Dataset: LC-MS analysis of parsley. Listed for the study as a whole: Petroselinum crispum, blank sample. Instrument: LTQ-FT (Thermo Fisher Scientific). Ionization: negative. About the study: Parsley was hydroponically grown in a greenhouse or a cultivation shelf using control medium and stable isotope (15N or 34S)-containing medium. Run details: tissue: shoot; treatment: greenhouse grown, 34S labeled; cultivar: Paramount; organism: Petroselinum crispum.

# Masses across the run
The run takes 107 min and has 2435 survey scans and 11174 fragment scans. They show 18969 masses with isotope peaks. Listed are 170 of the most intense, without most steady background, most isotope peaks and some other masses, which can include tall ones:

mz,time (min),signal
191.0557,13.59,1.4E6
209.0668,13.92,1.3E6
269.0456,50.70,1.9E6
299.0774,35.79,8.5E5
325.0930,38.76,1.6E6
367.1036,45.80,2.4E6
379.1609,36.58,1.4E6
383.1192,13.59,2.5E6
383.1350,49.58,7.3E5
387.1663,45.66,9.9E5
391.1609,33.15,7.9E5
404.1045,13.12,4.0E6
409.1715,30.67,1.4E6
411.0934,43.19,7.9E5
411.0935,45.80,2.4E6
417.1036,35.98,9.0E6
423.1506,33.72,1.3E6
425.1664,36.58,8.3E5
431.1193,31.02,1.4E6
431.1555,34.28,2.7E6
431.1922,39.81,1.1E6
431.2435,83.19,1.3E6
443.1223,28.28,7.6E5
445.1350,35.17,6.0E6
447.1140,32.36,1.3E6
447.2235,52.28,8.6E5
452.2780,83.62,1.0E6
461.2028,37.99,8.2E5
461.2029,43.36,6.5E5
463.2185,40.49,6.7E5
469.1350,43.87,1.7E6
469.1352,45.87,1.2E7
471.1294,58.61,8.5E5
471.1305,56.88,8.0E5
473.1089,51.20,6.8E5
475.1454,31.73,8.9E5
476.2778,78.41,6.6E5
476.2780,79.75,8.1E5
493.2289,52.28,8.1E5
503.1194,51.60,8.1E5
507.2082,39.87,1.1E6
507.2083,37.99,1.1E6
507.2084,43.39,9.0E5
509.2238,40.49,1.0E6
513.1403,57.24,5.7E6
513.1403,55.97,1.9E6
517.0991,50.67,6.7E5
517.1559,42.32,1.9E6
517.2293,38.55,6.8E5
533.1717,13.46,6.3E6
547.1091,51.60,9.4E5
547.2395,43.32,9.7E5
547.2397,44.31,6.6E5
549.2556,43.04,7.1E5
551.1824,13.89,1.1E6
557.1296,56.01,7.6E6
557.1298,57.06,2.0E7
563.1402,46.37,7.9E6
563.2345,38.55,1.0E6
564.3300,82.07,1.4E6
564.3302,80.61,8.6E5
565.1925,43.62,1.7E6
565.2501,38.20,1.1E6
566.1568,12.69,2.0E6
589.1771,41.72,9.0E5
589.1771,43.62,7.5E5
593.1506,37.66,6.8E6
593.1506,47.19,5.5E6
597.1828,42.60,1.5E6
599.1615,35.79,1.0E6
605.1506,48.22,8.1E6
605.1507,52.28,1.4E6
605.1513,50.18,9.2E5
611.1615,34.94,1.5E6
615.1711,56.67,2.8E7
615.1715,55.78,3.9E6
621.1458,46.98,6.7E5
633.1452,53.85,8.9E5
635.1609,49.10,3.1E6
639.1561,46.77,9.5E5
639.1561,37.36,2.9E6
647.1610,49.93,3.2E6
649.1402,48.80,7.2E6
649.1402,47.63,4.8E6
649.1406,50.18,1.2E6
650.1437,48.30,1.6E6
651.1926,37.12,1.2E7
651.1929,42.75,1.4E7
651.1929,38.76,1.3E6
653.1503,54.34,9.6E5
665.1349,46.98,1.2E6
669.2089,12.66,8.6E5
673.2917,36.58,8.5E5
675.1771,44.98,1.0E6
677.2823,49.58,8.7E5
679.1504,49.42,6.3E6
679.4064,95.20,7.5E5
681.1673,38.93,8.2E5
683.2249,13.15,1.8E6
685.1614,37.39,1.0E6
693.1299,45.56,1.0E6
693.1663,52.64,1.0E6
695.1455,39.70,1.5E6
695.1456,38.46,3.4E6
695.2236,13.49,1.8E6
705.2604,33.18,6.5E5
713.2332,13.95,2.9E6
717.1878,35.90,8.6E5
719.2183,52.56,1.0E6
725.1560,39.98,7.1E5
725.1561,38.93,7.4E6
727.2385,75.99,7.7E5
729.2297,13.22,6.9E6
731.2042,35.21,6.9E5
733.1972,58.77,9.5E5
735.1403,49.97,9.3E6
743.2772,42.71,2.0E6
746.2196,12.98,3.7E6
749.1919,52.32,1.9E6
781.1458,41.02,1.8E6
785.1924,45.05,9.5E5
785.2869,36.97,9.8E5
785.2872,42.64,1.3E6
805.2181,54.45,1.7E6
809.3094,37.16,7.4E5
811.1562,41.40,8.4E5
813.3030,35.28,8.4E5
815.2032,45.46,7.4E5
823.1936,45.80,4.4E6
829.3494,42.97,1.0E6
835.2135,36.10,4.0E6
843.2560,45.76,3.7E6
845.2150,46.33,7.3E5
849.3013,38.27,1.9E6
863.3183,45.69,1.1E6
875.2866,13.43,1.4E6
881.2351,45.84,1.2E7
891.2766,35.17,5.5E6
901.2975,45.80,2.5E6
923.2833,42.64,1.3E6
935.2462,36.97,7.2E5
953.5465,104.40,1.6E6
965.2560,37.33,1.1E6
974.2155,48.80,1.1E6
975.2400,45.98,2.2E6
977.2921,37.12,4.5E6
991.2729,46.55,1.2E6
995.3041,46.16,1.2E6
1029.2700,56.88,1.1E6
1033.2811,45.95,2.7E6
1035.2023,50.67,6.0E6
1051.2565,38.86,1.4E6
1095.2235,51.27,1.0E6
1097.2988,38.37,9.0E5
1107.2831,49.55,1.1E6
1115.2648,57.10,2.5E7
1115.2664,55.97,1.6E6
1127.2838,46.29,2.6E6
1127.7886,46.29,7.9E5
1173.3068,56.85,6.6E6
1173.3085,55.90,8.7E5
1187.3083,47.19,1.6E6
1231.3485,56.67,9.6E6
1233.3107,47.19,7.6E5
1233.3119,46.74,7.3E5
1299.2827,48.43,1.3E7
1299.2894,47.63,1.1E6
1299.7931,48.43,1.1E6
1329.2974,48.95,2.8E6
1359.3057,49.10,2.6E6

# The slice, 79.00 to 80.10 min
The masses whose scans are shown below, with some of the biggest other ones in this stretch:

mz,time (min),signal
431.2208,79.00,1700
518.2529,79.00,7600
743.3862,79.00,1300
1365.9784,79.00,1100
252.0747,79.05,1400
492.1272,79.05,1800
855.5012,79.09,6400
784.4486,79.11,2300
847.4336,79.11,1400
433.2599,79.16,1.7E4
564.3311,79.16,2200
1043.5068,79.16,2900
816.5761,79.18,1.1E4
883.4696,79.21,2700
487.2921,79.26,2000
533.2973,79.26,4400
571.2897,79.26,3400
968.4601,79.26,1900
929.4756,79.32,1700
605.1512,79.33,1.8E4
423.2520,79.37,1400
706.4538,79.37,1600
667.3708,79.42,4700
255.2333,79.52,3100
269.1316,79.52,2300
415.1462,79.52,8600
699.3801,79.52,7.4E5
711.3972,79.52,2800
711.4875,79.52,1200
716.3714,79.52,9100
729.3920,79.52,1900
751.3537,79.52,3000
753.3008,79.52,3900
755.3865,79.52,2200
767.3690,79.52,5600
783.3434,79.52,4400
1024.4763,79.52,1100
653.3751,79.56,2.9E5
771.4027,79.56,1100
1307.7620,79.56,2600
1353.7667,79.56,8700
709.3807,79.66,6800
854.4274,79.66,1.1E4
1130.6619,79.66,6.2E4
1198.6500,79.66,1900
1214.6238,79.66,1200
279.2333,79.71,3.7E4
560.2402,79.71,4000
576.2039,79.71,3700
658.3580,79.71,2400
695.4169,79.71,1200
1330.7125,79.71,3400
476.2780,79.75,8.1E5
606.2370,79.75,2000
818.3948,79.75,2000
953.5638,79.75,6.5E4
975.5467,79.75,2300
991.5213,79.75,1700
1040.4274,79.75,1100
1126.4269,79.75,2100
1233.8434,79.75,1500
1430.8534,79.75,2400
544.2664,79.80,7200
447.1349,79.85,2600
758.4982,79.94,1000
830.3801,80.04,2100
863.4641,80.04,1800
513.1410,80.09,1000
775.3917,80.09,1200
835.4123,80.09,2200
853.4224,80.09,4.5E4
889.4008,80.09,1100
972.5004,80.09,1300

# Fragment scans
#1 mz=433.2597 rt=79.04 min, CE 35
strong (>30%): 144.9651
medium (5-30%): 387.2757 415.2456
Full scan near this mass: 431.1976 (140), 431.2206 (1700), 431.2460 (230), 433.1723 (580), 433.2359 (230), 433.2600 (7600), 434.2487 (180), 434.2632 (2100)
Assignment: Ion formula probably C25H37O6-. A better scan would help confirm this. Some main peaks are unassigned, so the spectrum may be mixed.

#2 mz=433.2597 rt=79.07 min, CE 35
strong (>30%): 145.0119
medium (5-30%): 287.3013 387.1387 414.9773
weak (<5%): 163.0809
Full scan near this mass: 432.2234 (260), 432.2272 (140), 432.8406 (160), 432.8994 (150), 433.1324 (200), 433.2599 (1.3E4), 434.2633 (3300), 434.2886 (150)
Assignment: Ion formula probably C25H37O6-. Some main peaks are unassigned, so the spectrum may be mixed.

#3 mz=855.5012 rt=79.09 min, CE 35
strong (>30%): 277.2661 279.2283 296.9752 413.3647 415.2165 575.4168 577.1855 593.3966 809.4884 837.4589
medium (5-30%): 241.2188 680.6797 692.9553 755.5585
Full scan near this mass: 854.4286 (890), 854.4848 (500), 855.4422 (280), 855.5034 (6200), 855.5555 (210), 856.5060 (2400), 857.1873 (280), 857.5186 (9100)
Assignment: Ion formula probably C45H76O13P-.

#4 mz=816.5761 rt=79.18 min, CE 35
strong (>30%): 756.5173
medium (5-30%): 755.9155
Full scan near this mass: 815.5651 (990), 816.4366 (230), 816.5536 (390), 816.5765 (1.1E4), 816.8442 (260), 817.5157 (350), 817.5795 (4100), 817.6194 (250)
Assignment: Ion formula probably C44H83NO10P-.
Peak assignments:
  756.5173 C41H75NO9P- (loss of C3H8O)

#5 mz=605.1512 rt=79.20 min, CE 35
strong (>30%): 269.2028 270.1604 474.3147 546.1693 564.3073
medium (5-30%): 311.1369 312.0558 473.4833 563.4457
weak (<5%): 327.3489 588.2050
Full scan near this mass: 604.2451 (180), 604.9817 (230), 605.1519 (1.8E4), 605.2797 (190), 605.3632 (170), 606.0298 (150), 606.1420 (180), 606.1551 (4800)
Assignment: Ion formula C28H29O15-; adduct and structure open. A better scan would help confirm this. Some main peaks are unassigned, so the spectrum may be mixed.

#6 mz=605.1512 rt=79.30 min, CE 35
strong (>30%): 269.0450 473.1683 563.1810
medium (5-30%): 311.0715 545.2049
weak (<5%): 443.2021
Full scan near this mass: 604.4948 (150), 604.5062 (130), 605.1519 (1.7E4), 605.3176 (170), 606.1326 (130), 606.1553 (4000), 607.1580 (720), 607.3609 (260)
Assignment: Ion formula C28H29O15-; adduct and structure open. A better scan would help confirm this. Some main peaks are unassigned, so the spectrum may be mixed.

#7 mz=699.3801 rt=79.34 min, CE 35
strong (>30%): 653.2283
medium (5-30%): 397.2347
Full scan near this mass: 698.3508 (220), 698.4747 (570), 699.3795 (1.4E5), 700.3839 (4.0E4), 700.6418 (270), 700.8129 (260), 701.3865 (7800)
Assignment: Ion formula probably C32H59O16-. This ion alone may not settle the call. Some main peaks are unassigned, so the spectrum may be mixed.

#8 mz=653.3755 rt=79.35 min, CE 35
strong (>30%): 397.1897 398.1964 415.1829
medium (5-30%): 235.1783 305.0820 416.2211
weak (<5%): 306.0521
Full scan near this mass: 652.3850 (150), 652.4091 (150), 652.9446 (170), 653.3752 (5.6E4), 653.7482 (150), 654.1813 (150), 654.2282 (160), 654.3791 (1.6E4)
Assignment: Elutes with scan 7, and together they fit one molecule, C31H58O14, as [M+HCOO]- there and [M-H]- here. So this ion is probably C31H57O14-.

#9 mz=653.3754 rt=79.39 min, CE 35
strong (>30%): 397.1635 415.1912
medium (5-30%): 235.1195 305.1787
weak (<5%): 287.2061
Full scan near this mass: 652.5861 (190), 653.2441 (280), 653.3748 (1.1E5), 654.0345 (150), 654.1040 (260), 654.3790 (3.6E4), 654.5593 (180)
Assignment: Appears at about the same time as scan 7, and together they fit one molecule, C31H58O14, as [M+HCOO]- there and [M-H]- here. The ion is then C31H57O14-.

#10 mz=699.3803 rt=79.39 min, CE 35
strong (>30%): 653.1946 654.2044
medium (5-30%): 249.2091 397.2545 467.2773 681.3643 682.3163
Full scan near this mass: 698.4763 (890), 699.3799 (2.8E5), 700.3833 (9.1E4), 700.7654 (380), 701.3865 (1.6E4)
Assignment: Ion formula probably C32H59O16-. This ion alone may not settle the call. Some main peaks are unassigned, so the spectrum may be mixed.

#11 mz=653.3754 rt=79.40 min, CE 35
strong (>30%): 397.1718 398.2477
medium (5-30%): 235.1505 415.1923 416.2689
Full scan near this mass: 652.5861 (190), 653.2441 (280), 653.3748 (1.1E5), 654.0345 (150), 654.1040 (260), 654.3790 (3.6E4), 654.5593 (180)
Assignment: Appears at about the same time as scan 7, and the two masses fit one molecule, C31H58O14, as [M+HCOO]- there and [M-H]- here. So this ion is probably C31H57O14-.

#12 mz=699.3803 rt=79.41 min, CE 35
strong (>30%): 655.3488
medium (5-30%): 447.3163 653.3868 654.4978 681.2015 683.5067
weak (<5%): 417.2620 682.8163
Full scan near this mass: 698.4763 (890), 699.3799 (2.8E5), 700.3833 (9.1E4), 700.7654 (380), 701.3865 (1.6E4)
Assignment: Ion formula probably C32H59O16-. This ion alone may not settle the call.

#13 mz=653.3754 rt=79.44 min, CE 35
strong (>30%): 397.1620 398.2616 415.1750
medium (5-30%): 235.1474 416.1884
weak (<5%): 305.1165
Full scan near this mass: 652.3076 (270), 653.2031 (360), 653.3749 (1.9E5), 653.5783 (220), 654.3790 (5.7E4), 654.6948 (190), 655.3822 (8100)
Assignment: Appears at about the same time as scan 7, and together they fit one molecule, C31H58O14, as [M+HCOO]- there and [M-H]- here. That would make the ion C31H57O14-.

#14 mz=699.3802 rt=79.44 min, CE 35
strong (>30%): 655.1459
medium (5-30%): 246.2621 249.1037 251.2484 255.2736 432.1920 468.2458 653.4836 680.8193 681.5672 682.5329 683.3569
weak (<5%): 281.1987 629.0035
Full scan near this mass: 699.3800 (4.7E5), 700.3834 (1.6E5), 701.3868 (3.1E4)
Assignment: Ion formula probably C32H59O16-. This ion alone may not settle the call. Some main peaks are unassigned, so the spectrum may be mixed.

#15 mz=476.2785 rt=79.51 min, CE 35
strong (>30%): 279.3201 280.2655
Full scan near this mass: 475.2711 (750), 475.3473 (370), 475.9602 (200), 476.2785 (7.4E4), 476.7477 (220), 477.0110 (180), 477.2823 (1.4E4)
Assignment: Ion formula probably C23H43NO7P-. Some main peaks are unassigned, so the spectrum may be mixed.

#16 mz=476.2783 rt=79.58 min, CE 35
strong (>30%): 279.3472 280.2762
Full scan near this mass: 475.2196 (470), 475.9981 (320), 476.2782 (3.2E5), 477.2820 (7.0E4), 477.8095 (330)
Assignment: Ion formula C23H43NO7P-; adduct and structure open. A better scan would help confirm this. Some main peaks are unassigned, so the spectrum may be mixed.

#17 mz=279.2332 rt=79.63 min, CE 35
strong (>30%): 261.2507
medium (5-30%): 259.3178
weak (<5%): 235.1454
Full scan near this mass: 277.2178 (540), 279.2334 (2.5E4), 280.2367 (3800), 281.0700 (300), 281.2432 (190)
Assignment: Ion formula probably C18H31O2-. Some main peaks are unassigned, so the spectrum may be mixed.

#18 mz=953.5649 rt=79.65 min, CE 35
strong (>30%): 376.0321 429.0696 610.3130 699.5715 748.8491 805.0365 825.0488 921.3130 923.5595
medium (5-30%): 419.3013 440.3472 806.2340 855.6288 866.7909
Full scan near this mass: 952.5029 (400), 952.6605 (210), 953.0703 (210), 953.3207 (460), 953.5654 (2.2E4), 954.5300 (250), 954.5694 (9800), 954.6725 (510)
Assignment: Ion formula probably C46H87N2O14P2-. This ion alone may not settle the call.

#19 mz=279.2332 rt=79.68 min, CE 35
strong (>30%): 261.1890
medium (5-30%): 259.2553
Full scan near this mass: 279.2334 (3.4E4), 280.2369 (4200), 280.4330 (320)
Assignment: Ion formula probably C18H31O2-. Some main peaks are unassigned, so the spectrum may be mixed.

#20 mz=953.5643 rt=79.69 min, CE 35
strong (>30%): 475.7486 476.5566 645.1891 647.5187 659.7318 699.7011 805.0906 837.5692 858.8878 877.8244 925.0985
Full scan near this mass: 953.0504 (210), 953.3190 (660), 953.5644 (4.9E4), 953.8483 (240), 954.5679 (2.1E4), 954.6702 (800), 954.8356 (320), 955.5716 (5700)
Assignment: Ion formula probably C46H87N2O14P2-. This ion alone may not settle the call. Some main peaks are unassigned, so the spectrum may be mixed.

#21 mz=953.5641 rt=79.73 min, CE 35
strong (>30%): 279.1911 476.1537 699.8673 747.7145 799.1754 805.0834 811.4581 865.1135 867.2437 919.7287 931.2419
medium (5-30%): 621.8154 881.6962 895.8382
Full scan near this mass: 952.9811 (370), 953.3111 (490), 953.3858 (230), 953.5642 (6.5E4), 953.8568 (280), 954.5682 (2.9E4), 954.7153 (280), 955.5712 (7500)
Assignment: Ion formula probably C46H87N2O14P2-. This ion alone may not settle the call. Some main peaks are unassigned, so the spectrum may be mixed.

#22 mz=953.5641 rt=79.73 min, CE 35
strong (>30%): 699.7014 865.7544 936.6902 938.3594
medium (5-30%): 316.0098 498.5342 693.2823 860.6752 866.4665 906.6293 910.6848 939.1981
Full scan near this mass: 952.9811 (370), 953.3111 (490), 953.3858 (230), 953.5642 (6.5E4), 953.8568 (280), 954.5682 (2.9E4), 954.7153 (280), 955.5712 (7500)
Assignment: Ion formula probably C46H87N2O14P2-. This ion alone may not settle the call. Some main peaks are unassigned, so the spectrum may be mixed.

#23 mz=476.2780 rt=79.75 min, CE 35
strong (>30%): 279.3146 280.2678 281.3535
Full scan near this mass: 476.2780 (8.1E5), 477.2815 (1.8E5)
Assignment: Ion formula C23H43NO7P-; adduct and structure open. A better scan would help confirm this.

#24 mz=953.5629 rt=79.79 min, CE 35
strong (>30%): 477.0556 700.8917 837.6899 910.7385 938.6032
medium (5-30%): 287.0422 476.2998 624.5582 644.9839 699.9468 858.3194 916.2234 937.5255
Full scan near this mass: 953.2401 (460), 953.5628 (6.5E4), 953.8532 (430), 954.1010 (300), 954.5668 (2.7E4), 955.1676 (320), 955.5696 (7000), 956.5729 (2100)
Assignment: Ion formula probably C46H87N2O14P2-. This ion alone may not settle the call. Some main peaks are unassigned, so the spectrum may be mixed.

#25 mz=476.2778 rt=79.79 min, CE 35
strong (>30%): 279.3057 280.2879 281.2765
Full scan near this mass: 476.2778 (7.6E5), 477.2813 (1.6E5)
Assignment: Ion formula C23H43NO7P-; adduct and structure open. A better scan would help confirm this.

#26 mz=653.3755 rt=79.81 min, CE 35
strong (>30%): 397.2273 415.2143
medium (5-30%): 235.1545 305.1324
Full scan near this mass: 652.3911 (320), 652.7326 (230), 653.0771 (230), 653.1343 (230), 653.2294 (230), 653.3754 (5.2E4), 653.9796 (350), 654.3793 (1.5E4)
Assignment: This mass peaks at the same time as that of scan 7, and together they fit one molecule, C31H58O14, as [M+HCOO]- there and [M-H]- here. Going by this scan only: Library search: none. Ranked ion formulas (unconfirmed): C35H59O7P2-, score 0.38.

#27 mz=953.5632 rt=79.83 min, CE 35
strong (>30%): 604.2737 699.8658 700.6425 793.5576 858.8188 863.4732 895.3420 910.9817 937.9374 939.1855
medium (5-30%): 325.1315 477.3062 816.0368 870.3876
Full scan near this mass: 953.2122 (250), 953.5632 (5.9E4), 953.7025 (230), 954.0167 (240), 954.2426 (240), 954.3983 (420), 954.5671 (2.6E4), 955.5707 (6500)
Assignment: Ion formula probably C46H87N2O14P2-. This ion alone may not settle the call. Some main peaks are unassigned, so the spectrum may be mixed.

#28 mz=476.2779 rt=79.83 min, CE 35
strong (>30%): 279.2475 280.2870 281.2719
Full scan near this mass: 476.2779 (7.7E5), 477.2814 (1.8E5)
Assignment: Ion formula C23H43NO7P-; adduct and structure open. A better scan would help confirm this.

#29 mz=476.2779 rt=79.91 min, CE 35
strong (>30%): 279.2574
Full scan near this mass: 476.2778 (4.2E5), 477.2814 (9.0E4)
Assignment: A weak lead: LPE 18:2, C23H44NO7P, [M-H]-. A better scan would help confirm this. Confidence 0.67.

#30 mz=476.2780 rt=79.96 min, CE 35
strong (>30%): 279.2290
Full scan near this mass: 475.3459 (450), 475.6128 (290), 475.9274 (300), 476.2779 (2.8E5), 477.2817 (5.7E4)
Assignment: Ion formula probably C23H43NO7P-. A better scan would help confirm this.

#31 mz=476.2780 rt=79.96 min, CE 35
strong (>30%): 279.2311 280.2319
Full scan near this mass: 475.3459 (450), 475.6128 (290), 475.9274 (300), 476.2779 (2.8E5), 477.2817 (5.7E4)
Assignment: Ion formula probably C23H43NO7P-.

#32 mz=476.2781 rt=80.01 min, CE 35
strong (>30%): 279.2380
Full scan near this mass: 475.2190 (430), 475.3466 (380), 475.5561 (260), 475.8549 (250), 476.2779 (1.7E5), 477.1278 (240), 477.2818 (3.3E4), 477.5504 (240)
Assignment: Ion formula probably C23H43NO7P-. A better scan would help confirm this.

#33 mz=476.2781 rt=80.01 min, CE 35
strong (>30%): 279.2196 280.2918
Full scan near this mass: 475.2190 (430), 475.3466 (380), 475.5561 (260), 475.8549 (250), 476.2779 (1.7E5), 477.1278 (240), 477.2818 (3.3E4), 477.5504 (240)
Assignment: Ion formula probably C23H43NO7P-.

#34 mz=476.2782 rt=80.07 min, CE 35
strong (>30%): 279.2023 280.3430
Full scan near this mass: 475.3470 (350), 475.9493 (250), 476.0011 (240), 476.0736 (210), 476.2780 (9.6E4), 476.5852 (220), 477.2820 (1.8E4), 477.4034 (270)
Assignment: Ion formula probably C23H43NO7P-. A better scan would help confirm this. Some main peaks are unassigned, so the spectrum may be mixed.

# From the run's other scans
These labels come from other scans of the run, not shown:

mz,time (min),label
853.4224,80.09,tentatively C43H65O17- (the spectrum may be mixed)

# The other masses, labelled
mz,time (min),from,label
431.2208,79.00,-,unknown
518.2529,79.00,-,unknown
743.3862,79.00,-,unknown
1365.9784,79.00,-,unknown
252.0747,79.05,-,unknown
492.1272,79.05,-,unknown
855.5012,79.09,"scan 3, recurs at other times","tentatively C45H76O13P- (perhaps background, or a peak's tail)"
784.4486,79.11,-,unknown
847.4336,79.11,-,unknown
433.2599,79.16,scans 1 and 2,tentatively C25H37O6- (the spectrum may be mixed)
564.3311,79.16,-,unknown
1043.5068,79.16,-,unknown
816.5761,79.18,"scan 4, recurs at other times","tentatively C44H83NO10P- (perhaps background, or a peak's tail)"
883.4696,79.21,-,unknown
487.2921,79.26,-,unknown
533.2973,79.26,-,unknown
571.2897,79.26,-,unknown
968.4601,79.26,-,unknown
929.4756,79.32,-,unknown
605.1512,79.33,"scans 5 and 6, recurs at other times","probably C28H29O15- (the spectrum may be mixed) (perhaps background, or a peak's tail)"
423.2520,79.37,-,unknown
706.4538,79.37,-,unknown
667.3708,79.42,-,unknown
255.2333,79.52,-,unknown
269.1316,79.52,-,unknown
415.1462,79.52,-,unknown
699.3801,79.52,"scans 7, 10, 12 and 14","tentatively C32H59O16- (the spectrum may be mixed), which with 653.3751, 716.3714 and 767.3690 fits [M+HCOO]- of C31H58O14"
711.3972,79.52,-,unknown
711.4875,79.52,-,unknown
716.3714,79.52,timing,probably [M+NO3]- of the molecule that gives 699.3801 (tentatively C31H58O14)
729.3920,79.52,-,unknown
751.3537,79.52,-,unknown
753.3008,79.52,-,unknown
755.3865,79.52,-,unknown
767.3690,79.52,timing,probably [M+HCOO+HCOONa]- of the molecule that gives 699.3801 (tentatively C31H58O14)
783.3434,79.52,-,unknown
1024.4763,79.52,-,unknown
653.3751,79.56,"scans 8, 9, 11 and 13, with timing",probably [M-H]- of the molecule that gives 699.3801 (tentatively C31H58O14)
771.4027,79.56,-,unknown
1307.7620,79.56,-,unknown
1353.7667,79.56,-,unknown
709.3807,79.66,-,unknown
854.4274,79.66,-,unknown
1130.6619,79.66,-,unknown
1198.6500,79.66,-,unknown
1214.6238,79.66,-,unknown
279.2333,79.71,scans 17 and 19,tentatively C18H31O2- (the spectrum may be mixed)
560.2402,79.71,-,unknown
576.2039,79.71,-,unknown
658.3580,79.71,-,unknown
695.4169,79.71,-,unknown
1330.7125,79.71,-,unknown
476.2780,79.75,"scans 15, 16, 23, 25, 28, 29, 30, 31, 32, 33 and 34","tentatively LPE 18:2, C23H44NO7P [M-H]-"
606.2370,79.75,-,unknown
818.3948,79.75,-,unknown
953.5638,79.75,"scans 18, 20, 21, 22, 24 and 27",tentatively C46H87N2O14P2-
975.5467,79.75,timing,probably [2M+Na-2H]- of the molecule that gives 476.2780 (tentatively LPE 18:2)
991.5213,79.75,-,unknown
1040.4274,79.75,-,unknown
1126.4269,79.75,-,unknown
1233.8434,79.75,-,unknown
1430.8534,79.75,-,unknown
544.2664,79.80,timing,probably [M-H+HCOONa]- of the molecule that gives 476.2780 (tentatively LPE 18:2)
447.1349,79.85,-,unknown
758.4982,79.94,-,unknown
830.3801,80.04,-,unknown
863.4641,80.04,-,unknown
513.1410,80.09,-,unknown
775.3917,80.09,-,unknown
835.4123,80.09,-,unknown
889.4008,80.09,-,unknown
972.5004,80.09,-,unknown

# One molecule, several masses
- At 79.52 min, 4 masses probably come from one molecule, C31H58O14: 699.3801 [M+HCOO]-, 653.3751 [M-H]-, 716.3714 [M+NO3]- and 767.3690 [M+HCOO+HCOONa]-.
- At 79.75 min, 3 masses probably come from one molecule, tentatively LPE 18:2 (C23H44NO7P): 476.2780 [M-H]-, 544.2664 [M-H+HCOONa]- and 975.5467 [2M+Na-2H]-.